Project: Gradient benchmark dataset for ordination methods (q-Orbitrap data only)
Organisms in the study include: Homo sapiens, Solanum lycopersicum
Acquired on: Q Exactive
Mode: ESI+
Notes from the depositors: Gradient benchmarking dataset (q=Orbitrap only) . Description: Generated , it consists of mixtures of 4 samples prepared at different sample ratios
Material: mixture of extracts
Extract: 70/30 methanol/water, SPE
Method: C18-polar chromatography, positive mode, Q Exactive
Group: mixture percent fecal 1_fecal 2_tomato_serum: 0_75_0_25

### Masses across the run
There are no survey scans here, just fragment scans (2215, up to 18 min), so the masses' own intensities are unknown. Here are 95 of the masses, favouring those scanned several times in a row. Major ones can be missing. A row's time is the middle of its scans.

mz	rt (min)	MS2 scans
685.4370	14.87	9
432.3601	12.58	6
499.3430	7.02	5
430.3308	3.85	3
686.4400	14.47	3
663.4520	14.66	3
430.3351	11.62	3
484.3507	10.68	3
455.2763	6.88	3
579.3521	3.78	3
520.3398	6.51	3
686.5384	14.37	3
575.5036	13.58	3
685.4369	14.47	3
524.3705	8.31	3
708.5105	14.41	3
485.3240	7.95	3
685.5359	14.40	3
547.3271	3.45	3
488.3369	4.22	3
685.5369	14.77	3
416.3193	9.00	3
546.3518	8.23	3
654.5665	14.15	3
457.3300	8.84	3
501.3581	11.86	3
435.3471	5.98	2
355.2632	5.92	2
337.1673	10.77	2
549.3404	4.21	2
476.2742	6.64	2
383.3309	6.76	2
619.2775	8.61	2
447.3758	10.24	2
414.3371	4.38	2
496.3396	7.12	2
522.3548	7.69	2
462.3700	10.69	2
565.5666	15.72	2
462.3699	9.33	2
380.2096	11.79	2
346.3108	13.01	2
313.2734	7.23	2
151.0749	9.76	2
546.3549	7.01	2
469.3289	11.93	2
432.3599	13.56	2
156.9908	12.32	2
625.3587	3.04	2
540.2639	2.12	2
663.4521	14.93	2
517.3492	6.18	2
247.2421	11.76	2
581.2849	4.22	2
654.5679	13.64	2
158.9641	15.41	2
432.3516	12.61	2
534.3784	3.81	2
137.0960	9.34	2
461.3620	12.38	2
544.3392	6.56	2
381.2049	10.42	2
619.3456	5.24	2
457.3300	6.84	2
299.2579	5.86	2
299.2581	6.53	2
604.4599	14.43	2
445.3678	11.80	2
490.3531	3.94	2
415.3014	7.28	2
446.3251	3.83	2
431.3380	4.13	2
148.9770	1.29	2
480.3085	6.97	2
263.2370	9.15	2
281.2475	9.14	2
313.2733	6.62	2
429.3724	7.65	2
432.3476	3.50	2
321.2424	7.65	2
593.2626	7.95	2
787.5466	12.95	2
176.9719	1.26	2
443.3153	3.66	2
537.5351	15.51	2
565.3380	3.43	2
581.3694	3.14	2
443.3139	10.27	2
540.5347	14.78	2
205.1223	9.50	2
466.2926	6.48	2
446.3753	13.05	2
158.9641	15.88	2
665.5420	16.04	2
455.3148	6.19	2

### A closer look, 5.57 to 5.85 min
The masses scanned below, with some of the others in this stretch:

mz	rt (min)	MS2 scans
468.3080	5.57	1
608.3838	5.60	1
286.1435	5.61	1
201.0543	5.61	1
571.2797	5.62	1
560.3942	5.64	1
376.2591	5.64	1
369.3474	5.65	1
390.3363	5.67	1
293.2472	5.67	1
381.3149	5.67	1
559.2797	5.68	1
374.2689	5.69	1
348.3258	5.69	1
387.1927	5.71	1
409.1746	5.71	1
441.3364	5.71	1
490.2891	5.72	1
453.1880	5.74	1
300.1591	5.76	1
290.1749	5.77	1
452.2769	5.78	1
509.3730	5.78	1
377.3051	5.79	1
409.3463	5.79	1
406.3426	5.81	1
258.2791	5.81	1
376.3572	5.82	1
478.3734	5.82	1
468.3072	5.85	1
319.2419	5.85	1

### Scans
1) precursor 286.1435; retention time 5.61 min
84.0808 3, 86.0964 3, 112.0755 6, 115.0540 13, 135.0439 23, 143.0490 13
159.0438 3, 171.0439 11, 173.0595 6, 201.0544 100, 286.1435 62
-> [M+H]+ of Piperine (C17H19NO3); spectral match. O=C(C=CC=Cc1ccc2c(c1)OCO2)N1CCCCC1.
Fragment ions:
84.0808 C5H10N+ tetrahydropyridinium (piperidine type)
86.0964 C5H12N+ (*N1CCCCC1)
112.0755 C6H10NO+ (*C(=O)N1CCCCC1)
115.0540 C9H7+
135.0439 C8H7O2+
143.0490 C10H7O+
159.0438 C10H7O2+
171.0439 C11H7O2+
173.0595 C11H9O2+ (*C=CC=Cc1ccc2c(c1)OCO2)
201.0544 C12H9O3+ (*C(=O)C=CC=Cc1ccc2c(c1)OCO2)
286.1435 precursor

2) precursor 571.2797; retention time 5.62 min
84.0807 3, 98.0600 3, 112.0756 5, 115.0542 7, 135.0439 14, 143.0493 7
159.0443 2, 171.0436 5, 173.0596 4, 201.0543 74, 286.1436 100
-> Comes out with scan 1, and the two masses fit one molecule, C17H19NO3, as [M+H]+ there and [2M+H]+ here. The ion is then C34H39N2O6+.
Fragment ions:
112.0756 C6H10NO+
115.0542 C9H7+
135.0439 C8H7O2+
143.0493 C10H7O+
171.0436 C11H7O2+
173.0596 C11H9O2+
201.0543 C12H9O3+
286.1436 C17H20NO3+

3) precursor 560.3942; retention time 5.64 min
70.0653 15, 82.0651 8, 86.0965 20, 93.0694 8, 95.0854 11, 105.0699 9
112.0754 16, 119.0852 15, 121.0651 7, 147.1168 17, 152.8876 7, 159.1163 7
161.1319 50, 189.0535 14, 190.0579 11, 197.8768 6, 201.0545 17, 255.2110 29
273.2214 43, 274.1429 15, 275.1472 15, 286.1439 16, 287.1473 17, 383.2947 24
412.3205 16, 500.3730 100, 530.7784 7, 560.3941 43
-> Likely formula C33H53NO6 ([M+H]+, ion C33H54NO6+). (p = 0.79). Likely class: Steroids and steroid derivatives.
Fragment ions:
70.0653 C4H8N+
82.0651 C5H8N+
86.0965 C5H12N+
93.0694 C7H9+
95.0854 C7H11+
105.0699 C8H9+
112.0754 C6H10NO+
119.0852 C9H11+
121.0651 C8H9O+
147.1168 C11H15+
159.1163 C12H15+
161.1319 C12H17+
189.0535 C11H9O3+
201.0545 C12H9O3+
255.2110 C19H27+
273.2214 C19H29O+
274.1429 C16H20NO3+
286.1439 C17H20NO3+
383.2947 C26H39O2+
412.3205 C27H42NO2+
500.3730 C31H50NO4+ (loss of C2H4O2)
560.3941 precursor

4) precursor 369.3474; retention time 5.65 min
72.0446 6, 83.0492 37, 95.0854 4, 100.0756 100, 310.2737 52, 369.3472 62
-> Ion formula C22H45N2O2+; adduct and structure open. (p = 0.98).
Fragment ions:
72.0446 C3H6NO+
83.0492 C5H7O+
100.0756 C5H10NO+
310.2737 C19H36NO2+ (loss of C3H9N)
369.3472 precursor

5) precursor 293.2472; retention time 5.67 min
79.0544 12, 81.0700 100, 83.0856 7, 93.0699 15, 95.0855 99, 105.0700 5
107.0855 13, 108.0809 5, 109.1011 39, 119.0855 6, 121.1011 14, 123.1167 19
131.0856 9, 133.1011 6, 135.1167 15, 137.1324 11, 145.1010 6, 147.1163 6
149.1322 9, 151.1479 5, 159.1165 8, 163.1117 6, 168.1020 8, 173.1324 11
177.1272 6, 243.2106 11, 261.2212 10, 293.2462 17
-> Likely formula C19H32O2 ([M+H]+, ion C19H33O2+). (p = 0.93). Likely class: Fatty Acyls.
Fragment ions:
79.0544 C6H7+
81.0700 C6H9+
83.0856 C6H11+
93.0699 C7H9+
95.0855 C7H11+
105.0700 C8H9+
107.0855 C8H11+
109.1011 C8H13+
119.0855 C9H11+
121.1011 C9H13+
123.1167 C9H15+
131.0856 C10H11+
133.1011 C10H13+
135.1167 C10H15+
137.1324 C10H17+
145.1010 C11H13+
147.1163 C11H15+
149.1322 C11H17+
151.1479 C11H19+
159.1165 C12H15+
163.1117 C11H15O+
177.1272 C12H17O+
243.2106 C18H27+
261.2212 C18H29O+ (loss of CH4O)
293.2462 precursor

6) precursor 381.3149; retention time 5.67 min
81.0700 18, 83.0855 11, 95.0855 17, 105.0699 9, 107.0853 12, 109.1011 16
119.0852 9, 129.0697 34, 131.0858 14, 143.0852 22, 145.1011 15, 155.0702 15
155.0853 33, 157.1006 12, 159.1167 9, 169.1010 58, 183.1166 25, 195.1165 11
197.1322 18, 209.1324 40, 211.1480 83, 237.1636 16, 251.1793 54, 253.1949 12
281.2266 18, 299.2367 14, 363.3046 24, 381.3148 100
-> Ion formula C27H41O+; adduct and structure open. (p = 1.00). Likely class: Steroids and steroid derivatives.
Fragment ions:
81.0700 C6H9+
83.0855 C6H11+
95.0855 C7H11+
105.0699 C8H9+
107.0853 C8H11+
109.1011 C8H13+
119.0852 C9H11+
129.0697 C10H9+
131.0858 C10H11+
143.0852 C11H11+
145.1011 C11H13+
155.0853 C12H11+
157.1006 C12H13+
159.1167 C12H15+
169.1010 C13H13+
183.1166 C14H15+
195.1165 C15H15+
197.1322 C15H17+
209.1324 C16H17+
211.1480 C16H19+
237.1636 C18H21+
251.1793 C19H23+
253.1949 C19H25+
281.2266 C21H29+
299.2367 C21H31O+ (loss of C6H10)
363.3046 C27H39+ (loss of H2O)
381.3148 precursor

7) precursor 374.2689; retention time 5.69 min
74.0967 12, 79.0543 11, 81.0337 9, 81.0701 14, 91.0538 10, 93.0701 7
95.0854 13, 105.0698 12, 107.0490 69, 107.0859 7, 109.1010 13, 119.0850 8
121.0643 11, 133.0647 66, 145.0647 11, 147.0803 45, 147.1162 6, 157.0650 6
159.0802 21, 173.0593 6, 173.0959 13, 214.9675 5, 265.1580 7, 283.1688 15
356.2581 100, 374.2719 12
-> Likely formula C23H35NO3 ([M+H]+, ion C23H36NO3+). (p = 0.91).
Fragment ions:
74.0967 C4H12N+
79.0543 C6H7+
81.0337 C5H5O+
81.0701 C6H9+
91.0538 C7H7+
93.0701 C7H9+
95.0854 C7H11+
105.0698 C8H9+
107.0490 C7H7O+
107.0859 C8H11+
109.1010 C8H13+
119.0850 C9H11+
121.0643 C8H9O+
133.0647 C9H9O+
145.0647 C10H9O+
147.0803 C10H11O+
147.1162 C11H15+
157.0650 C11H9O+
159.0802 C11H11O+
173.0593 C11H9O2+
173.0959 C12H13O+
356.2581 C23H34NO2+ (loss of H2O)
374.2719 precursor

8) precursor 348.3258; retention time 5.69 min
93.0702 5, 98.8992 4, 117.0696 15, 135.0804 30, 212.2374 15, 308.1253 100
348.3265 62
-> Best ion formula, uncertain: C23H42NO+. A better scan would help confirm this.

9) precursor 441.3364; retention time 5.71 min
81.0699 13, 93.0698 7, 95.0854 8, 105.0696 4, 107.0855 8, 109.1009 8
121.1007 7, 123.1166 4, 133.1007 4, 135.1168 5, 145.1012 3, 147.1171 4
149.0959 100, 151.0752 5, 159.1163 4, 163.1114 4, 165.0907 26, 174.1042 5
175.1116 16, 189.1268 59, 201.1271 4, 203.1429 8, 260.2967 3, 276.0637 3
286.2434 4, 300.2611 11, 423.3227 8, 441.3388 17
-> Ion formula C29H45O3+; adduct and structure open. (p = 0.93). Likely class: Prenol lipids.
Fragment ions:
81.0699 C6H9+
93.0698 C7H9+
95.0854 C7H11+
105.0696 C8H9+
107.0855 C8H11+
109.1009 C8H13+
121.1007 C9H13+
135.1168 C10H15+
149.0959 C10H13O+
151.0752 C9H11O2+
159.1163 C12H15+
165.0907 C10H13O2+
175.1116 C12H15O+
189.1268 C13H17O+
201.1271 C14H17O+
203.1429 C14H19O+
441.3388 precursor

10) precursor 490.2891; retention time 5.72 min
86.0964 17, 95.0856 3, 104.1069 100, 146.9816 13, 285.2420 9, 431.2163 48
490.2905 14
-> [M+Na]+ of LPC 14:0, C22H46NO7P; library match, given at the level the spectrum supports. (lysophosphatidylcholine).
Fragment ions:
86.0964 C5H12N+
104.1069 C5H14NO+
146.9816 C2H5NaO4P+
285.2420 C17H33O3+
431.2163 C19H37NaO7P+ (loss of C3H9N)
490.2905 precursor

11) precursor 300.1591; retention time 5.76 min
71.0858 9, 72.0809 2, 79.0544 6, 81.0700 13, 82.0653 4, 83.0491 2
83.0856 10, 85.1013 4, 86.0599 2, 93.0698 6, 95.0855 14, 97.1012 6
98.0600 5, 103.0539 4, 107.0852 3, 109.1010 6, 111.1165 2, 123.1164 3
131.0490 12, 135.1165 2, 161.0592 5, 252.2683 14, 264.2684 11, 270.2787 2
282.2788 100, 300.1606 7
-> Best ion formula, uncertain: C18H22NO3+. The call may need more than this one scan. Much of the strong signal is not assigned to this ion.

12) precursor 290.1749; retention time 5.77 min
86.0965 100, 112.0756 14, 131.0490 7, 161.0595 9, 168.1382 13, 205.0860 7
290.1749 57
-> C17H23NO3, seen as [M+H]+. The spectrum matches Tetrahydropiperine, O=C(CCCCc1ccc2c(c1)OCO2)N1CCCCC1 (MSI level 2). Compound class: Organoheterocyclic compounds / Benzodioxoles.
Fragment ions:
86.0965 C5H12N+ (*N1CCCCC1)
112.0756 C6H10NO+ (*C(=O)N1CCCCC1)
131.0490 C9H7O+
161.0595 C10H9O2+
168.1382 C10H18NO+ (*CCCCC(=O)N1CCCCC1)
205.0860 C12H13O3+ (*C(=O)CCCCc1ccc2c(c1)OCO2)
290.1749 precursor

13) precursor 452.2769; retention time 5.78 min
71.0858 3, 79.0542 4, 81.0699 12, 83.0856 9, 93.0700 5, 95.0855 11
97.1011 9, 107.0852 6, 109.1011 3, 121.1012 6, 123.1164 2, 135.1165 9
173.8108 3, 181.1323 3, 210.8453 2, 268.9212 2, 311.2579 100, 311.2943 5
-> Lipid: LPE 16:1 (C21H42NO7P, [M+H]+). The chain is known only by its carbons and double bonds.
Fragment ions:
81.0699 C6H9+
83.0856 C6H11+
93.0700 C7H9+
95.0855 C7H11+
97.1011 C7H13+
107.0852 C8H11+
121.1012 C9H13+
135.1165 C10H15+
311.2579 C19H35O3+
311.2943 C20H39O2+

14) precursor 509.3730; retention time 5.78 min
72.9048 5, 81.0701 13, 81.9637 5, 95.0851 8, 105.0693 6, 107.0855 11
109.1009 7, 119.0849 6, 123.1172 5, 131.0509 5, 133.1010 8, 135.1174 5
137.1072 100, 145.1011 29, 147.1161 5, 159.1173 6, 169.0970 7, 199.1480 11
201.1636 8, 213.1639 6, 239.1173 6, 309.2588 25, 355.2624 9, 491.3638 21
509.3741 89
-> Best ion formula, uncertain: C32H49N2O3+. (p = 0.73).
Fragment ions:
81.0701 C6H9+
95.0851 C7H11+
105.0693 C8H9+
107.0855 C8H11+
109.1009 C8H13+
119.0849 C9H11+
123.1172 C9H15+
133.1010 C10H13+
135.1174 C10H15+
137.1072 C8H13N2+
145.1011 C11H13+
147.1161 C11H15+
159.1173 C12H15+
169.0970 C8H13N2O2+
199.1480 C15H19+
201.1636 C15H21+
213.1639 C16H21+
239.1173 C15H15N2O+
355.2624 C24H35O2+
491.3638 C32H47N2O2+ (loss of H2O)
509.3741 precursor

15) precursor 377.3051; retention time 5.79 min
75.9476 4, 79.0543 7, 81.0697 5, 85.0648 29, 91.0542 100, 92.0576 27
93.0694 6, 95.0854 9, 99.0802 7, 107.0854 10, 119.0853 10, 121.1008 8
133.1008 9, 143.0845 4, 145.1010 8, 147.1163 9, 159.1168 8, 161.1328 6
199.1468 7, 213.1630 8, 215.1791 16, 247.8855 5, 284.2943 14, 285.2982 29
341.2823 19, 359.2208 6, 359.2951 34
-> Ion formula C24H41O3+; adduct and structure open. (p = 0.98).
Fragment ions:
79.0543 C6H7+
81.0697 C6H9+
85.0648 C5H9O+
91.0542 C7H7+
93.0694 C7H9+
95.0854 C7H11+
99.0802 C6H11O+
107.0854 C8H11+
119.0853 C9H11+
121.1008 C9H13+
133.1008 C10H13+
143.0845 C11H11+
145.1010 C11H13+
147.1163 C11H15+
159.1168 C12H15+
161.1328 C12H17+
215.1791 C16H23+
359.2951 C24H39O2+ (loss of H2O)

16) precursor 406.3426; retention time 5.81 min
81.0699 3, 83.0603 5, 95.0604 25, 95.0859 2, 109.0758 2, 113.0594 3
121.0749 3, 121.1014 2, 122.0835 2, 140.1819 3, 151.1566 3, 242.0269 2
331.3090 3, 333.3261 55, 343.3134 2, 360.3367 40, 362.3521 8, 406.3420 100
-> Likely formula C24H43N3O2 ([M+H]+, ion C24H44N3O2+). (p = 0.91).
Fragment ions:
81.0699 C6H9+
83.0603 C4H7N2+
95.0604 C5H7N2+
109.0758 C6H9N2+
113.0594 C6H9O2+
121.1014 C9H13+
333.3261 C22H41N2+ (loss of C2H3NO2)
360.3367 C23H42N3+ (loss of CH2O2)
362.3521 C23H44N3+ (loss of CO2)
406.3420 precursor
Possible structures for C24H43N3O2 [M+H]+ (probability):
CCCCCCCCCCCCCCCCCC1NC(C(=O)O)Cc2[nH]cnc21 (in silico), p=17%
none of these, p=83%

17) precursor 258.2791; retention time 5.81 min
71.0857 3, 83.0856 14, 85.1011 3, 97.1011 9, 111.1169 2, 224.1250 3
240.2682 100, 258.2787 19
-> Likely formula C16H35NO ([M+H]+, ion C16H36NO+). (p = 0.95).
Fragment ions:
83.0856 C6H11+
97.1011 C7H13+
240.2682 C16H34N+ (loss of H2O)
258.2787 precursor
Possible structures for C16H35NO [M+H]+ (probability):
1-aminohexadecan-2-ol, CCCCCCCCCCCCCCC(O)CN, p=22%
CCCCCCCCCCCCC(O)CCCN (in silico), p=3%
none of these, p=75%

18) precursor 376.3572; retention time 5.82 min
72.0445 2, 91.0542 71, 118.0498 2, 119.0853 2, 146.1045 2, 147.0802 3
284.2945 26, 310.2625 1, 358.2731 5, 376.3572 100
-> Likely formula C25H46NO ([M]+, ion C25H46NO+). (p = 0.93). Likely class: Benzene and substituted derivatives.
Fragment ions:
91.0542 C7H7+
284.2945 C18H38NO+ (loss of C7H8)
376.3572 precursor
Possible structures for C25H46NO [M]+ (probability):
C[N+](C)(CCCCCCCCCCCCCCCCO)Cc1ccccc1 (in silico), p=18%
none of these, p=82%

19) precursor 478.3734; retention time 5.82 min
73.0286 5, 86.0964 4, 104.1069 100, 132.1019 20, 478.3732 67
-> Level 4: C25H52NO7+.
Fragment ions:
73.0286 C3H5O2+
478.3732 precursor

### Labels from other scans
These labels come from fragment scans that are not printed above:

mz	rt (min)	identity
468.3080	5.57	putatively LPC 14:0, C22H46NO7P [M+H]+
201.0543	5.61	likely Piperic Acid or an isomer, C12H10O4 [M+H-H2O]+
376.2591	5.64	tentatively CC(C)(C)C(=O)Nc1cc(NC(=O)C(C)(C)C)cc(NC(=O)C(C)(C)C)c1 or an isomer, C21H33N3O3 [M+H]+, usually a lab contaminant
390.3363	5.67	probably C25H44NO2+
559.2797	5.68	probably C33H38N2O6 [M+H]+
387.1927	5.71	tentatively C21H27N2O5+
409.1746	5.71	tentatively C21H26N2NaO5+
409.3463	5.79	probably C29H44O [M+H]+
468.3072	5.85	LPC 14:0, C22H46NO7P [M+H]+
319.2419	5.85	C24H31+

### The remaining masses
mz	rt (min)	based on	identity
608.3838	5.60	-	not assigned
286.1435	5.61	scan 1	putatively Piperine, C17H19NO3 [M+H]+
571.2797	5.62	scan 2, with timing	probably [2M+H]+ of the molecule that gives 286.1435 (putatively Piperine)
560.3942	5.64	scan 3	probably C33H53NO6 [M+H]+
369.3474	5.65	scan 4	C22H45N2O2+
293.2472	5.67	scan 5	probably C19H32O2 [M+H]+
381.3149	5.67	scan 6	C27H41O+
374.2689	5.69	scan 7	probably C23H35NO3 [M+H]+
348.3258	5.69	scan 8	tentatively C23H42NO+
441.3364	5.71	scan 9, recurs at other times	C29H45O3+ (perhaps background, or a peak's tail)
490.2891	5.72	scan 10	putatively LPC 14:0, C22H46NO7P [M+Na]+
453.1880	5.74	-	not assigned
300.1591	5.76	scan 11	tentatively C18H22NO3+ (the spectrum may be mixed)
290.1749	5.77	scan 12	putatively Tetrahydropiperine, C17H23NO3 [M+H]+
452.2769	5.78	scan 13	LPE 16:1, C21H42NO7P [M+H]+
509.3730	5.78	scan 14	tentatively C32H49N2O3+
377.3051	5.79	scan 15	C24H41O3+
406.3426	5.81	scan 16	probably C24H43N3O2 [M+H]+
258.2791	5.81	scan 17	probably C16H35NO [M+H]+
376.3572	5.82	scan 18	probably C25H46NO [M]+
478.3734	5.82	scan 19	C25H52NO7+

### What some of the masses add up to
- At 5.61 min, 2 masses probably come from one molecule, putatively Piperine (C17H19NO3): 286.1435 [M+H]+ and 571.2797 [2M+H]+.